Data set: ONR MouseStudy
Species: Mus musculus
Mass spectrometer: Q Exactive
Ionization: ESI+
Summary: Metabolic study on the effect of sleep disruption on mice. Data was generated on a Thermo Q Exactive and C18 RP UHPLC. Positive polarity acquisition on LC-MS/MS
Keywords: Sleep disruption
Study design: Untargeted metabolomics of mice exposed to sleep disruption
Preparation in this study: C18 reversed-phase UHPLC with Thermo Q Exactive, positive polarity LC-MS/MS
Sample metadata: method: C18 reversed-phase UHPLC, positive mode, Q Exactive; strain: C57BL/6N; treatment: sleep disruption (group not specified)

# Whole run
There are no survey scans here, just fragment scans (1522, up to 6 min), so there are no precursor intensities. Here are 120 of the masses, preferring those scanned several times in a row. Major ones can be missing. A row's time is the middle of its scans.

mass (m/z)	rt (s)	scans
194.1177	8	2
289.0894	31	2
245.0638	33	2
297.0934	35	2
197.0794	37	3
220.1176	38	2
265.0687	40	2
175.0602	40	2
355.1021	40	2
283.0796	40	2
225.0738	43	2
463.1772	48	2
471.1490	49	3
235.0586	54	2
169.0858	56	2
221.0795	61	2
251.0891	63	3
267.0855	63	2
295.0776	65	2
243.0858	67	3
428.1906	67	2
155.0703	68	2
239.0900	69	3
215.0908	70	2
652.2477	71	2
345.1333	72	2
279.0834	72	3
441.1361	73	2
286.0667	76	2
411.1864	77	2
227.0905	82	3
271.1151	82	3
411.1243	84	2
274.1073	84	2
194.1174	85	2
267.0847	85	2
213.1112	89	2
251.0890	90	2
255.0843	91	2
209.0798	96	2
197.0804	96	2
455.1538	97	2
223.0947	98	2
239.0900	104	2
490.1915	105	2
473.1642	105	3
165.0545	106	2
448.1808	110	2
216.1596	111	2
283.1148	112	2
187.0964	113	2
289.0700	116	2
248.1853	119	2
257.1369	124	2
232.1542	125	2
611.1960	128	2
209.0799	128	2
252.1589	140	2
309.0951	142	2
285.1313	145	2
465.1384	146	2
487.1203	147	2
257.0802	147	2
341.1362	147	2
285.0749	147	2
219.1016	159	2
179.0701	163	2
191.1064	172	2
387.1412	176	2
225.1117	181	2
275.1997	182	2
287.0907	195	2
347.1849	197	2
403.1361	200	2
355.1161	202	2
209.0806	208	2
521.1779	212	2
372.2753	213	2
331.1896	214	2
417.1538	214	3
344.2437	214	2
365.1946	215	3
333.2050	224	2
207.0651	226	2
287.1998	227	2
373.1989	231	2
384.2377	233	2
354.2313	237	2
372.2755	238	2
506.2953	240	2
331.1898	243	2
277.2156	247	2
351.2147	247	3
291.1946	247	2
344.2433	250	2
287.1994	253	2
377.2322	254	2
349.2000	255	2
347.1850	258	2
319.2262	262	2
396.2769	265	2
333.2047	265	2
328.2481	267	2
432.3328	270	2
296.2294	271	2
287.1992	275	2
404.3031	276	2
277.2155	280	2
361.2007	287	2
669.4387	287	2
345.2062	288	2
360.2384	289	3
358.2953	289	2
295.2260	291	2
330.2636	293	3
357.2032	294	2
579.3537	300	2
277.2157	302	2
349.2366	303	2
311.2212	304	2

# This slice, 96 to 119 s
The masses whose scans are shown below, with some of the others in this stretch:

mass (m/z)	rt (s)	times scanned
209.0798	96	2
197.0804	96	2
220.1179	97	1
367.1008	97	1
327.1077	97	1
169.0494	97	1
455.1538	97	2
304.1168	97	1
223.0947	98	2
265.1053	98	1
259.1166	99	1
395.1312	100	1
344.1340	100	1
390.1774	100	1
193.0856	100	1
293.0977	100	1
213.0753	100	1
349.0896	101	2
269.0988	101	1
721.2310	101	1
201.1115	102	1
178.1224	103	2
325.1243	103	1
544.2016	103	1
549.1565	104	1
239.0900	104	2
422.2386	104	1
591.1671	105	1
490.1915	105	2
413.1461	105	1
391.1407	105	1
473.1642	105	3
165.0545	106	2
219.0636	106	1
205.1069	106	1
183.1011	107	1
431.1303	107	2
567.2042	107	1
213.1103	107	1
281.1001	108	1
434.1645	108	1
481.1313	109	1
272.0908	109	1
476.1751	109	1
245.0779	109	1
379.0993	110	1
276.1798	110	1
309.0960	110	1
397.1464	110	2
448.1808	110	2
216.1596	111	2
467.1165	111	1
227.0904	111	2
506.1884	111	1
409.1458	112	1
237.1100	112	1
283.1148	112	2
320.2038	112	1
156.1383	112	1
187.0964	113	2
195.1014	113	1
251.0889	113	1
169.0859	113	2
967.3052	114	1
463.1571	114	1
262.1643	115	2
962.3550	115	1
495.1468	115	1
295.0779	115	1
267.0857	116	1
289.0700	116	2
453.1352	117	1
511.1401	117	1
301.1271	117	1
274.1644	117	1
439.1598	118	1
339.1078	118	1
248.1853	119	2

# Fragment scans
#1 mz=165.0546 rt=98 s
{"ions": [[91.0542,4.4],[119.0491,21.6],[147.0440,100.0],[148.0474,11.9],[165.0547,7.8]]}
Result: Assigned ions: 147.0440 C9H7O2+, 119.0491 C8H7O+. Composition C9H9O3+; not identified further. (p = 1.00) Class: Cinnamic acids and derivatives.

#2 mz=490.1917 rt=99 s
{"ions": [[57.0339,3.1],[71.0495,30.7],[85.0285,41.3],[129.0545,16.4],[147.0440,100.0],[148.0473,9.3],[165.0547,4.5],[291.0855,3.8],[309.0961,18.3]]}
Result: Assigned product ions: 309.0961 C15H17O7+, 147.0440 C9H7O2+, 85.0285 C4H5O2+, 71.0495 C4H7O+. C21H32NO12+; most likely C21H28O12 as [M+NH4]+. No structure assigned. (p = 1.00) Class: Cinnamic acids and derivatives.

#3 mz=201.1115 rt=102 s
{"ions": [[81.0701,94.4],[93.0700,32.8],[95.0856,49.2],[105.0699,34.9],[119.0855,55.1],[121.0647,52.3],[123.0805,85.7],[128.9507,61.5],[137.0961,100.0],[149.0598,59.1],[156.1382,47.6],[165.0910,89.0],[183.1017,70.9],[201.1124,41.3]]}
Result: Composition C10H17O4+; not identified further. (p = 0.99)

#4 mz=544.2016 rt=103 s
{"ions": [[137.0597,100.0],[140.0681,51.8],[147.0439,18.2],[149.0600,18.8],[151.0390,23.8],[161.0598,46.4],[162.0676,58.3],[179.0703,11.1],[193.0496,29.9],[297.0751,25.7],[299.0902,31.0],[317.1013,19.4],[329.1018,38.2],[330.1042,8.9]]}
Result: Fragment formulas: 299.0902 C17H15O5+, 161.0598 C10H9O2+, 137.0597 C8H9O2+. C24H34NO13+; most likely C24H30O13 as [M+NH4]+. No structure assigned. (p = 0.97) Class: Lignan glycosides.

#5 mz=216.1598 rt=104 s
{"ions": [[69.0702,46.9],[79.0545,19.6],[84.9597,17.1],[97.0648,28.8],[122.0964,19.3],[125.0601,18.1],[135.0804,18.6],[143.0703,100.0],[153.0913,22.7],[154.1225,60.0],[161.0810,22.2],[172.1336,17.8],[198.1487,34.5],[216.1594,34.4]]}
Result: Peaks explained: 198.1487 C11H20NO2+, 154.1225 C9H16NO+, 153.0913 C9H13O2+, 143.0703 C7H11O3+, 97.0648 C6H9O+, 69.0702 C5H9+. Tentative composition C11H22NO3+. (p = 0.83)

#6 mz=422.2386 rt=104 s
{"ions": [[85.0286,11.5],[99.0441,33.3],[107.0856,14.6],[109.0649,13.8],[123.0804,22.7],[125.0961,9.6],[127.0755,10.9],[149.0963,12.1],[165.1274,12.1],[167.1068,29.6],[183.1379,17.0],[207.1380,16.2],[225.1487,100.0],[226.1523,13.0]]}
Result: Fragment formulas: 225.1487 C13H21O3+, 99.0441 C5H7O2+. C19H36NO9+; most likely C19H32O9 as [M+NH4]+. No structure assigned. (p = 0.97)

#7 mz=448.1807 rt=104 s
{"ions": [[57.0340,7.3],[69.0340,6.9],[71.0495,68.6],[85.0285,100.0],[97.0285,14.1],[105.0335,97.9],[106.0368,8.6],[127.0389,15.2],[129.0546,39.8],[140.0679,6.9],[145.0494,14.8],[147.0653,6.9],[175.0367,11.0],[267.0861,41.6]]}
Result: Fragment formulas: 105.0335 C7H5O+, 85.0285 C4H5O2+, 71.0495 C4H7O+. C19H30NO11+; most likely C19H26O11 as [M+NH4]+. No structure assigned. (p = 0.98) Class: Organooxygen compounds.

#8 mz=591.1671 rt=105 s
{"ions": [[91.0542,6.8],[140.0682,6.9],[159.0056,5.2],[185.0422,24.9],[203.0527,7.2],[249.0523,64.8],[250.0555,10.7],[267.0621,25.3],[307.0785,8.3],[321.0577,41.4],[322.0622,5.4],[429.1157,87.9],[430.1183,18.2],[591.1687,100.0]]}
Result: Peaks explained: 321.0577 C13H14NaO8+, 307.0785 C13H16NaO7+, 267.0621 C14H12NaO4+, 249.0523 C14H10NaO3+, 203.0527 C6H12NaO6+, 185.0422 C6H10NaO5+. Tentatively O=C(OCc1ccccc1)c1c(OC2OC(CO)C(O)C(O)C2O)cccc1OC1OC(CO)C(O)C(O)C1O or a related isomer (C26H32O14, [M+Na]+). (p = 0.51). Class: Organooxygen compounds.
Chance of each structure for C26H32O14 [M+Na]+:
- O=C(OCc1ccccc1)c1c(OC2OC(CO)C(O)C(O)C2O)cccc1OC1OC(CO)C(O)C(O)C1O 23%
- O=C(OCc1ccccc1)c1cccc(OC2OC(CO)C(O)C(O)C2O)c1OC1OC(CO)C(O)C(O)C1O 11%
- not listed 66%

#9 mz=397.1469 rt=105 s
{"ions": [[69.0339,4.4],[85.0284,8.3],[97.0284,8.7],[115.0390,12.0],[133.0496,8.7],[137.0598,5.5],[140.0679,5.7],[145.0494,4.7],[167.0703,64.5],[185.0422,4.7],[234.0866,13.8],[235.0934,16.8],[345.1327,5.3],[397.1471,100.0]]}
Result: Peaks explained: 235.0934 C11H16NaO4+, 167.0703 C9H11O3+. C17H26NaO9+; most likely C17H26O9 as [M+Na]+. No structure assigned. (p = 0.92).
Chance of each structure for C17H26O9 [M+Na]+:
- Dihydrosyringin, COc1cc(CCCO)cc(OC)c1OC1OC(CO)C(O)C(O)C1O 41%
- not listed 59%

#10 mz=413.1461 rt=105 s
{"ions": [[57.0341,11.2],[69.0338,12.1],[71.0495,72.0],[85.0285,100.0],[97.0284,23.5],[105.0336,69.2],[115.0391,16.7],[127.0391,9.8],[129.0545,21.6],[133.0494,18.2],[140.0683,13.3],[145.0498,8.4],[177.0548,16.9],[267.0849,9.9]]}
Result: Fragments: 133.0494 C5H9O4+, 129.0545 C6H9O3+, 105.0336 C7H5O+, 97.0284 C5H5O2+, 85.0285 C4H5O2+, 71.0495 C4H7O+. Composition C19H25O10+; not identified further. (p = 0.96)

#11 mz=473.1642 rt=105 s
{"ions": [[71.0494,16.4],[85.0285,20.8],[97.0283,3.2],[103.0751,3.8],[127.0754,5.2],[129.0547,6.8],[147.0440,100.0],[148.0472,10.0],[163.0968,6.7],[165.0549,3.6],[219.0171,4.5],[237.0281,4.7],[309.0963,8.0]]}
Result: Appears at about the same time as scan 2, and together they fit one molecule, C21H28O12, as [M+NH4]+ there and [M+H]+ here. That would make the ion C21H29O12+.

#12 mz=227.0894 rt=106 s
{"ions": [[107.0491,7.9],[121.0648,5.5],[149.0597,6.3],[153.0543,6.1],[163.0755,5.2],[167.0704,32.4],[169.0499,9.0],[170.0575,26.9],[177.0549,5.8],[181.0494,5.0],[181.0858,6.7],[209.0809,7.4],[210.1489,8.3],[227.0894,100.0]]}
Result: C9H16NaO5+; most likely C9H16O5 as [M+Na]+. No structure assigned. Another ion of the same compound would help confirm this. (p = 0.90)

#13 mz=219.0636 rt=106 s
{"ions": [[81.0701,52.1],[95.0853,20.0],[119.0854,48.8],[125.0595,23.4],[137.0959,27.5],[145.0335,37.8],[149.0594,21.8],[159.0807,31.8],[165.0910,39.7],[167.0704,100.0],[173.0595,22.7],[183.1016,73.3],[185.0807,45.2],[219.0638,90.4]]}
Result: Precursor loses CH2O2 to 173.0595. Low-mass fragments fit 119.0854 C9H11+, 95.0853 C7H11+, 81.0701 C6H9+.

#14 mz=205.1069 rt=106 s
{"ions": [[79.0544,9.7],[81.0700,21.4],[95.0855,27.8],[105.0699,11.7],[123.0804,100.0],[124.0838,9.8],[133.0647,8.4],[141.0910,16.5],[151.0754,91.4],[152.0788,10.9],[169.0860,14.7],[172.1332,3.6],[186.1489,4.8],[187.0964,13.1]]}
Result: Comes out with scan 12, and the two masses fit one molecule, C9H16O5, as [M+Na]+ there and [M+H]+ here. That would make the ion C9H17O5+.

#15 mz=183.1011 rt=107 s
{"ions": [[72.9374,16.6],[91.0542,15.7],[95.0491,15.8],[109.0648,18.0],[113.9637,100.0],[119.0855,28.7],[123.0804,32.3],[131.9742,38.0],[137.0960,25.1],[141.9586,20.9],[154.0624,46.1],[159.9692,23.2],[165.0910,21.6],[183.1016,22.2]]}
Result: C10H15O3+; most likely C10H14O3 as [M+H]+. No structure assigned. This scan alone may not settle the call. (p = 0.79)

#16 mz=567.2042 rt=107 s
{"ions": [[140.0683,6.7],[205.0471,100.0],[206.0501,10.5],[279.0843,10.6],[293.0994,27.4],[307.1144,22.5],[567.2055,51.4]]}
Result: Fragments: 307.1144 C14H20NaO6+, 293.0994 C13H18NaO6+, 279.0843 C12H16NaO6+, 205.0471 C9H10NaO4+. C25H36NaO13+; most likely C25H36O13 as [M+Na]+. No structure assigned. (p = 0.96)

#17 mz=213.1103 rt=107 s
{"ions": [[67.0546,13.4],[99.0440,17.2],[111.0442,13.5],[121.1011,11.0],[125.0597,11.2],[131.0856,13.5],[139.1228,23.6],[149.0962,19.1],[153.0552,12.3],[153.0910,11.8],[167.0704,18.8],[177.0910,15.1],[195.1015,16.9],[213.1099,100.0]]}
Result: Low-mass fragments fit 153.0552 C8H9O3+, 139.1228 C8H15N2+, 121.1011 C9H13+.

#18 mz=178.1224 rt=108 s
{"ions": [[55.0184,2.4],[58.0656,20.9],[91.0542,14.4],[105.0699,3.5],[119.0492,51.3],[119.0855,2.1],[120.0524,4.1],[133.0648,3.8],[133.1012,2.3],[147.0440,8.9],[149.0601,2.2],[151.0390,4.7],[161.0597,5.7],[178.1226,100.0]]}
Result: Composition C11H16NO+; not identified further. (p = 1.00).
Chance of each structure for C11H16NO [M]+:
- (2-formylphenyl)methyl-trimethylazanium, C[N+](C)(C)Cc1ccccc1C=O 16%
- trimethyl(phenacyl)azanium, C[N+](C)(C)CC(=O)c1ccccc1 9%
- (3-formylphenyl)methyl-trimethylazanium, C[N+](C)(C)Cc1cccc(C=O)c1 6%
- not listed 69%

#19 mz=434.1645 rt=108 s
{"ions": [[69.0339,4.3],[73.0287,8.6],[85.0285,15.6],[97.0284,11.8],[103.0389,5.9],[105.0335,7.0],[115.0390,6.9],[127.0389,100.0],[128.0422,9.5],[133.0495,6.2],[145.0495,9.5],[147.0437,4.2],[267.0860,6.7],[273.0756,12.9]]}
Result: Tentative composition C18H28NO11+. (p = 0.80)

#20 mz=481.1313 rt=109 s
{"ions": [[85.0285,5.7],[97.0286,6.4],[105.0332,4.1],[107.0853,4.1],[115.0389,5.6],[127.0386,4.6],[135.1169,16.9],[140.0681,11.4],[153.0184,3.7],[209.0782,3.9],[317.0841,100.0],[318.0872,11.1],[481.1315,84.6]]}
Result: Assigned ions: 317.0841 C11H18NaO9+, 135.1169 C10H15+, 127.0386 C6H7O3+, 115.0389 C5H7O3+, 97.0286 C5H5O2+, 85.0285 C4H5O2+. C20H26NaO12+; most likely C20H26O12 as [M+Na]+. No structure assigned. (p = 0.94).
Chance of each structure for C20H26O12 [M+Na]+:
- 7-Hydroxy-4-methylphthalide O-[arabinosyl-(1->6)-glucoside], Cc1ccc(OC2OC(COC3OCC(O)C(O)C3O)C(O)C(O)C2O)c2c1COC2=O 13%
- O=C(C=Cc1ccc(O)cc1)OC1OC(COC2OCC(O)(CO)C2O)C(O)C(O)C1O (in silico) 11%
- p-Coumaric acid 4-[apiosyl-(1->2)-glucoside], O=C(O)C=Cc1ccc(OC2OC(CO)C(O)C(O)C2OC2OCC(O)(CO)C2O)cc1 5%
- not listed 71%

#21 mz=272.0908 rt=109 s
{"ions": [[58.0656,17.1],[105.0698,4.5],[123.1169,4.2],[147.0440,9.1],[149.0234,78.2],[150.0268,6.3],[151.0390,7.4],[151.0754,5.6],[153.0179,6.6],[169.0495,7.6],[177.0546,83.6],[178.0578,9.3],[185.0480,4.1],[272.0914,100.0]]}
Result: Assigned ions: 177.0546 C10H9O3+, 149.0234 C8H5O3+. Tentative composition C15H14NO4+. (p = 0.65)

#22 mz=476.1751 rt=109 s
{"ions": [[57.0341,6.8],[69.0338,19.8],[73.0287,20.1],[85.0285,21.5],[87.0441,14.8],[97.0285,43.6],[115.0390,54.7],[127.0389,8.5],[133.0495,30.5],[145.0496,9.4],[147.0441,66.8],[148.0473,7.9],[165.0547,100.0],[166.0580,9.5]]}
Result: Comes out with scan 20, and together they fit one molecule, C20H26O12, as [M+Na]+ there and [M+NH4]+ here. So this ion is probably C20H30NO12+.
Chance of each structure for C20H26O12 [M+NH4]+:
- p-Coumaric acid 4-[apiosyl-(1->2)-glucoside], O=C(O)C=Cc1ccc(OC2OC(CO)C(O)C(O)C2OC2OCC(O)(CO)C2O)cc1 12%
- O=C(O)C=Cc1ccc(OC2OC(COC3OCC(O)(CO)C3O)C(O)C(O)C2O)cc1 (in silico) 6%
- O=C(C=Cc1ccc(O)cc1)OC1OC(COC2OCC(O)(CO)C2O)C(O)C(O)C1O (in silico) 3%
- O=C(O)C=Cc1ccccc1OC1OC(COC2OCC(O)(CO)C2O)C(O)C(O)C1O (in silico) 3%
- not listed 76%

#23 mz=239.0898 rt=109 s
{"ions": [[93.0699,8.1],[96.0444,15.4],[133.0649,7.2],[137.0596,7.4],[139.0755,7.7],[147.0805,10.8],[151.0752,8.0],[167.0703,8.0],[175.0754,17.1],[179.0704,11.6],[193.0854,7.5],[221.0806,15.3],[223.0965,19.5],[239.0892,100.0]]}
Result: Precursor loses H2O to 221.0806, CH2O2 to 193.0854. Low-mass fragments fit 93.0699 C7H9+.

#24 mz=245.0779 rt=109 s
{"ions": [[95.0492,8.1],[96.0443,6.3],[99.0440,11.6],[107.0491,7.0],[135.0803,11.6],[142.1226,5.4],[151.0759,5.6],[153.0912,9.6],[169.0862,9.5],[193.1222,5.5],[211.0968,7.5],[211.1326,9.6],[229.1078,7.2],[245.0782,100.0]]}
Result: Assigned ions: 153.0912 C9H13O2+, 135.0803 C9H11O+, 99.0440 C5H7O2+. Tentative composition C12H14NaO4+. (p = 0.86).
Chance of each structure for C12H14O4 [M+Na]+:
- dimecrotic acid, COc1ccc(C(C)=CC(=O)O)c(OC)c1 14%
- 4-(4-ethoxyphenyl)-4-oxobutanoic acid, CCOc1ccc(C(=O)CCC(=O)O)cc1 3%
- not listed 83%

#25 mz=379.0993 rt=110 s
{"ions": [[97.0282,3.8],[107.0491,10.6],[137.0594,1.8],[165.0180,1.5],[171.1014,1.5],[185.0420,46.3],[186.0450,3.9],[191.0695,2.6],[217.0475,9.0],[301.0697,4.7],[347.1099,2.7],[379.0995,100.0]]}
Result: Fragments: 217.0475 C10H10NaO4+, 185.0420 C6H10NaO5+, 107.0491 C7H7O+. C16H20NaO9+; most likely C16H20O9 as [M+Na]+. No structure assigned. (p = 0.99).
Chance of each structure for C16H20O9 [M+Na]+:
- Feruloyl Hexoside, COc1cc(C=CC(=O)OC2OC(CO)C(O)C(O)C2O)ccc1O 7%
- COc1cc(C=CC(=O)O)ccc1OC1OC(CO)C(O)C(O)C1O 5%
- not listed 88%

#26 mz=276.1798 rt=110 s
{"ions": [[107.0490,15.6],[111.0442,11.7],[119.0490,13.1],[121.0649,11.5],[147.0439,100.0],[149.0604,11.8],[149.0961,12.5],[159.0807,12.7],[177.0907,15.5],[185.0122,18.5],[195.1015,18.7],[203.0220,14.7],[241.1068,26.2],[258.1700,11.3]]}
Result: Fragments: 195.1015 C11H15O3+, 147.0439 C9H7O2+, 107.0490 C7H7O+. Tentative composition C13H26NO5+. (p = 0.57)

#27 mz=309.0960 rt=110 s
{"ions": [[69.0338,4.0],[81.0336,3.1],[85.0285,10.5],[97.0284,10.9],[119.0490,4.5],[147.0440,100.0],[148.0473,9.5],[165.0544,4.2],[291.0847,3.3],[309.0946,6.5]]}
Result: Fragments: 147.0440 C9H7O2+, 97.0284 C5H5O2+. Composition C15H17O7+; not identified further. (p = 1.00) Class: Cinnamic acids and derivatives.

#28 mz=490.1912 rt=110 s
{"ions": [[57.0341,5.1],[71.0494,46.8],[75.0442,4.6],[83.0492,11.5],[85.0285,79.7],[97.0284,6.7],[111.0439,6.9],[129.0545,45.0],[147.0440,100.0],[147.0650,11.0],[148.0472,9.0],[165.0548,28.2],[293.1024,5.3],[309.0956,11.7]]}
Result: Assigned ions: 309.0956 C15H17O7+, 165.0548 C9H9O3+, 147.0440 C9H7O2+, 129.0545 C6H9O3+, 85.0285 C4H5O2+, 71.0494 C4H7O+. C21H32NO12+; most likely C21H28O12 as [M+NH4]+. No structure assigned. (p = 0.99)

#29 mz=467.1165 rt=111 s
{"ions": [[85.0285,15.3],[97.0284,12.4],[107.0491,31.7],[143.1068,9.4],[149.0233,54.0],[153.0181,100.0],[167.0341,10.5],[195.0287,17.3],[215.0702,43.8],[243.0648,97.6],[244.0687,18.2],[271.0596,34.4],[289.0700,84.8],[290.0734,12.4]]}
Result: Assigned ions: 289.0700 C15H13O6+, 243.0648 C14H11O4+, 153.0181 C7H5O4+, 149.0233 C8H5O3+. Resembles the [M+H]+ spectrum of Hovetrichoside C (O=C1c2c(OC3OC(CO)C(O)C(O)C3O)cc(O)cc2OC1(O)Cc1ccc(O)cc1, m/z 451.1235); the precursor differs by +O. (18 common, 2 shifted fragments) Ion C21H23O12+, neutral C21H22O12. Treat the relationship as a lead only.

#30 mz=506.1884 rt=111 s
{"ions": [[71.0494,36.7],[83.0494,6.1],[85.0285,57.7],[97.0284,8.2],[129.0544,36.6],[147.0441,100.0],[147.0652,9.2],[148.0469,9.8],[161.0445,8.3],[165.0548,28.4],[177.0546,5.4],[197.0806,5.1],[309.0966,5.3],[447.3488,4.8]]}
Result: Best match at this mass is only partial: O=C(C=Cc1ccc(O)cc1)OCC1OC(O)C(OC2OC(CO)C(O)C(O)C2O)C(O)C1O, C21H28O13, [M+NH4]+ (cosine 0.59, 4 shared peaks). Low-mass fragments fit 85.0285 C4H5O2+, 83.0494 C5H7O+, 71.0494 C4H7O+.

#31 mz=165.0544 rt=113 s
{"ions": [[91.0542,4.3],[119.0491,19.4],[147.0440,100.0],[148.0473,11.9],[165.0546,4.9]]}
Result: Fragments: 147.0440 C9H7O2+, 119.0491 C8H7O+, 91.0542 C7H7+. Composition C9H9O3+; not identified further. (p = 1.00) Class: Cinnamic acids and derivatives.

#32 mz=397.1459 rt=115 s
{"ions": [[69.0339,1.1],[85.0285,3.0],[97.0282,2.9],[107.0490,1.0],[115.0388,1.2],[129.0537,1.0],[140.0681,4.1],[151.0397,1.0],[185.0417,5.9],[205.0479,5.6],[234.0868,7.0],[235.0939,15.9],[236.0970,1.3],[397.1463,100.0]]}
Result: Fragment formulas: 235.0939 C11H16NaO4+, 205.0479 C9H10NaO4+, 185.0417 C6H10NaO5+, 115.0388 C5H7O3+, 97.0282 C5H5O2+, 85.0285 C4H5O2+. C17H26NaO9+; most likely C17H26O9 as [M+Na]+. No structure assigned. (p = 0.94)

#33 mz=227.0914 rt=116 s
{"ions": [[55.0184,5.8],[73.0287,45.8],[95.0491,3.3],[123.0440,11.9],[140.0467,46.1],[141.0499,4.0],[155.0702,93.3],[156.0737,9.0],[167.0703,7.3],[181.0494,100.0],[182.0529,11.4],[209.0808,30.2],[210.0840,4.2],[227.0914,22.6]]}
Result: Assigned product ions: 181.0494 C9H9O4+, 155.0702 C8H11O3+, 73.0287 C3H5O2+. Composition C11H15O5+; not identified further. (p = 1.00) Class: Organooxygen compounds.

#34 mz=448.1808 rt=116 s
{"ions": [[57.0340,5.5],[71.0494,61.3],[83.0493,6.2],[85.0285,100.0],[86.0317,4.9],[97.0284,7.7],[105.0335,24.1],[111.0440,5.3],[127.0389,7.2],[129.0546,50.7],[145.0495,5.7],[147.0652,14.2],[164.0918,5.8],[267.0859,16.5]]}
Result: Fragments: 85.0285 C4H5O2+, 71.0494 C4H7O+. C19H30NO11+; most likely C19H26O11 as [M+NH4]+. No structure assigned. (p = 0.98) Class: Organooxygen compounds.

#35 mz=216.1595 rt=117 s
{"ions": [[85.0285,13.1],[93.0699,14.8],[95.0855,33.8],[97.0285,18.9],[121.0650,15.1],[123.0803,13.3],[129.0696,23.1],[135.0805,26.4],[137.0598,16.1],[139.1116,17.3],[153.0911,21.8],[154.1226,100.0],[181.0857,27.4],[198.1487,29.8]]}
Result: Fragments: 198.1487 C11H20NO2+, 154.1226 C9H16NO+, 95.0855 C7H11+. Composition C11H22NO3+; not identified further. (p = 0.99)

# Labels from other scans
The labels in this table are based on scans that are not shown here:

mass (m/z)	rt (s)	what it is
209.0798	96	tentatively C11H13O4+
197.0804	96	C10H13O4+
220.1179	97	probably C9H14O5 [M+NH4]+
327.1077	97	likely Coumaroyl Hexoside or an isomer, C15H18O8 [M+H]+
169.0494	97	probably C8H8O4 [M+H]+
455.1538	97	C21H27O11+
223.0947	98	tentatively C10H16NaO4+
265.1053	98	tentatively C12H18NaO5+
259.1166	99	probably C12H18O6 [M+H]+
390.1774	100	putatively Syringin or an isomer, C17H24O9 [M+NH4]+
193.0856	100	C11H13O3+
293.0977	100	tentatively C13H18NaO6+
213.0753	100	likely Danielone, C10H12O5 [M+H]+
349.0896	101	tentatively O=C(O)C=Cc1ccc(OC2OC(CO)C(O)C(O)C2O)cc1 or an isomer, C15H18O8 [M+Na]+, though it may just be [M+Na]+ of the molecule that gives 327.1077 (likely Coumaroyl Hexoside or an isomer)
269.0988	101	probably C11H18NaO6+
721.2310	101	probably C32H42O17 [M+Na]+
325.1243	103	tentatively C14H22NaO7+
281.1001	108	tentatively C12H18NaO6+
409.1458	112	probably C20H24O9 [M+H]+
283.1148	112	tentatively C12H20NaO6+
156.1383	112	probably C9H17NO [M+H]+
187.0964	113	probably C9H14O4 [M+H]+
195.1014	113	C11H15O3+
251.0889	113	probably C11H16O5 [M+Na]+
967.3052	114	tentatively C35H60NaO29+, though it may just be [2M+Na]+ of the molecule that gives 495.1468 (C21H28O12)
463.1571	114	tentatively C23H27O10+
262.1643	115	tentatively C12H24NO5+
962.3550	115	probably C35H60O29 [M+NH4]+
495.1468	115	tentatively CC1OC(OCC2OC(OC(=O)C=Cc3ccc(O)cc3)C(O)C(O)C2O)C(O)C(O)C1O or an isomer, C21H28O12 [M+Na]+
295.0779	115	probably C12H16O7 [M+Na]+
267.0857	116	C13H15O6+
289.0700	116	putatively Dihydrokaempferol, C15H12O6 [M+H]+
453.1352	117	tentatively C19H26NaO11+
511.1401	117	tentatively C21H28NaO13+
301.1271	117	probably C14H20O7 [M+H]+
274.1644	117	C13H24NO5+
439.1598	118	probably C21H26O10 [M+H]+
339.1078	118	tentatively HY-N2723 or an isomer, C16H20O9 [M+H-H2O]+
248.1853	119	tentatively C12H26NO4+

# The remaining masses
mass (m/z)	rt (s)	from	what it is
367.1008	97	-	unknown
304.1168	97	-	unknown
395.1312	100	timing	probably [M+Na]+ of the molecule that gives 390.1774 (putatively Syringin or an isomer)
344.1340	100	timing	probably [M+NH4]+ of the molecule that gives 327.1077 (likely Coumaroyl Hexoside or an isomer)
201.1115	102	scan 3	C10H17O4+
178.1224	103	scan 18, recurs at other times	C11H16NO+ (perhaps background, or a peak's tail)
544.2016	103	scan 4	probably C24H30O13 [M+NH4]+
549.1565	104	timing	probably [M+Na]+ of the molecule that gives 544.2016 (C24H30O13)
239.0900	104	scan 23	unknown
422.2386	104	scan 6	probably C19H32O9 [M+NH4]+
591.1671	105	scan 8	tentatively O=C(OCc1ccccc1)c1c(OC2OC(CO)C(O)C(O)C2O)cccc1OC1OC(CO)C(O)C(O)C1O or an isomer, C26H32O14 [M+Na]+
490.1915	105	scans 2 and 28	probably C21H28O12 [M+NH4]+
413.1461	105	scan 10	C19H25O10+
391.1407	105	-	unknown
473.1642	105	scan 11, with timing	probably [M+H]+ of the molecule that gives 490.1915 (C21H28O12)
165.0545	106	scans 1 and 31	C9H9O3+
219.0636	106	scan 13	unknown
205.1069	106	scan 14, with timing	probably [M+H]+ of the molecule that gives 227.0904 (C9H16O5)
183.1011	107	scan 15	probably C10H14O3 [M+H]+
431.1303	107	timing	probably [M+Na]+ of the molecule that gives 409.1458 (C20H24O9)
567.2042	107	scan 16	probably C25H36O13 [M+Na]+
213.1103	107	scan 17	unknown
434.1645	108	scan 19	tentatively C18H28NO11+
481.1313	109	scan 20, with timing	probably [M+Na]+ of the molecule that gives 476.1751 (C20H26O12)
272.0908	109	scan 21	tentatively C15H14NO4+
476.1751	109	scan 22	probably C20H26O12 [M+NH4]+
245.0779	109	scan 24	tentatively C12H14NaO4+
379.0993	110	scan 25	probably C16H20O9 [M+Na]+
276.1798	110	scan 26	tentatively C13H26NO5+
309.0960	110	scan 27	C15H17O7+
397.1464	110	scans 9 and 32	probably C17H26O9 [M+Na]+
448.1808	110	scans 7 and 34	probably C19H26O11 [M+NH4]+
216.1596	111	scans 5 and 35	tentatively C11H22NO3+
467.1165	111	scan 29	probably C21H22O12 [M+H]+
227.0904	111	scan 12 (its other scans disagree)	probably C9H16O5 [M+Na]+
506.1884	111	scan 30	unknown
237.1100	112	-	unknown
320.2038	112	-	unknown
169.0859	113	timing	probably [M+H-H2O]+ of the molecule that gives 187.0964 (C9H14O4)

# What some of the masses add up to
- At 97 s, 2 masses probably come from one molecule, likely Coumaroyl Hexoside or an isomer (C15H18O8): 327.1077 [M+H]+ and 344.1340 [M+NH4]+.
- At 100 s, 2 masses probably come from one molecule, putatively Syringin or an isomer (C17H24O9): 390.1774 [M+NH4]+ and 395.1312 [M+Na]+.
- At 103 s, 2 masses probably come from one molecule, C24H30O13: 544.2016 [M+NH4]+ and 549.1565 [M+Na]+.
- At 105 s, 2 masses probably come from one molecule, C21H28O12: 490.1915 [M+NH4]+ and 473.1642 [M+H]+.
- At 109 s, 2 masses probably come from one molecule, C20H26O12: 476.1751 [M+NH4]+ and 481.1313 [M+Na]+.
- At 111 s, 2 masses probably come from one molecule, C9H16O5: 227.0904 [M+Na]+ and 205.1069 [M+H]+.
- At 112 s, 2 masses probably come from one molecule, C20H24O9: 409.1458 [M+H]+ and 431.1303 [M+Na]+.
- At 113 s, 2 masses probably come from one molecule, C9H14O4: 187.0964 [M+H]+ and 169.0859 [M+H-H2O]+.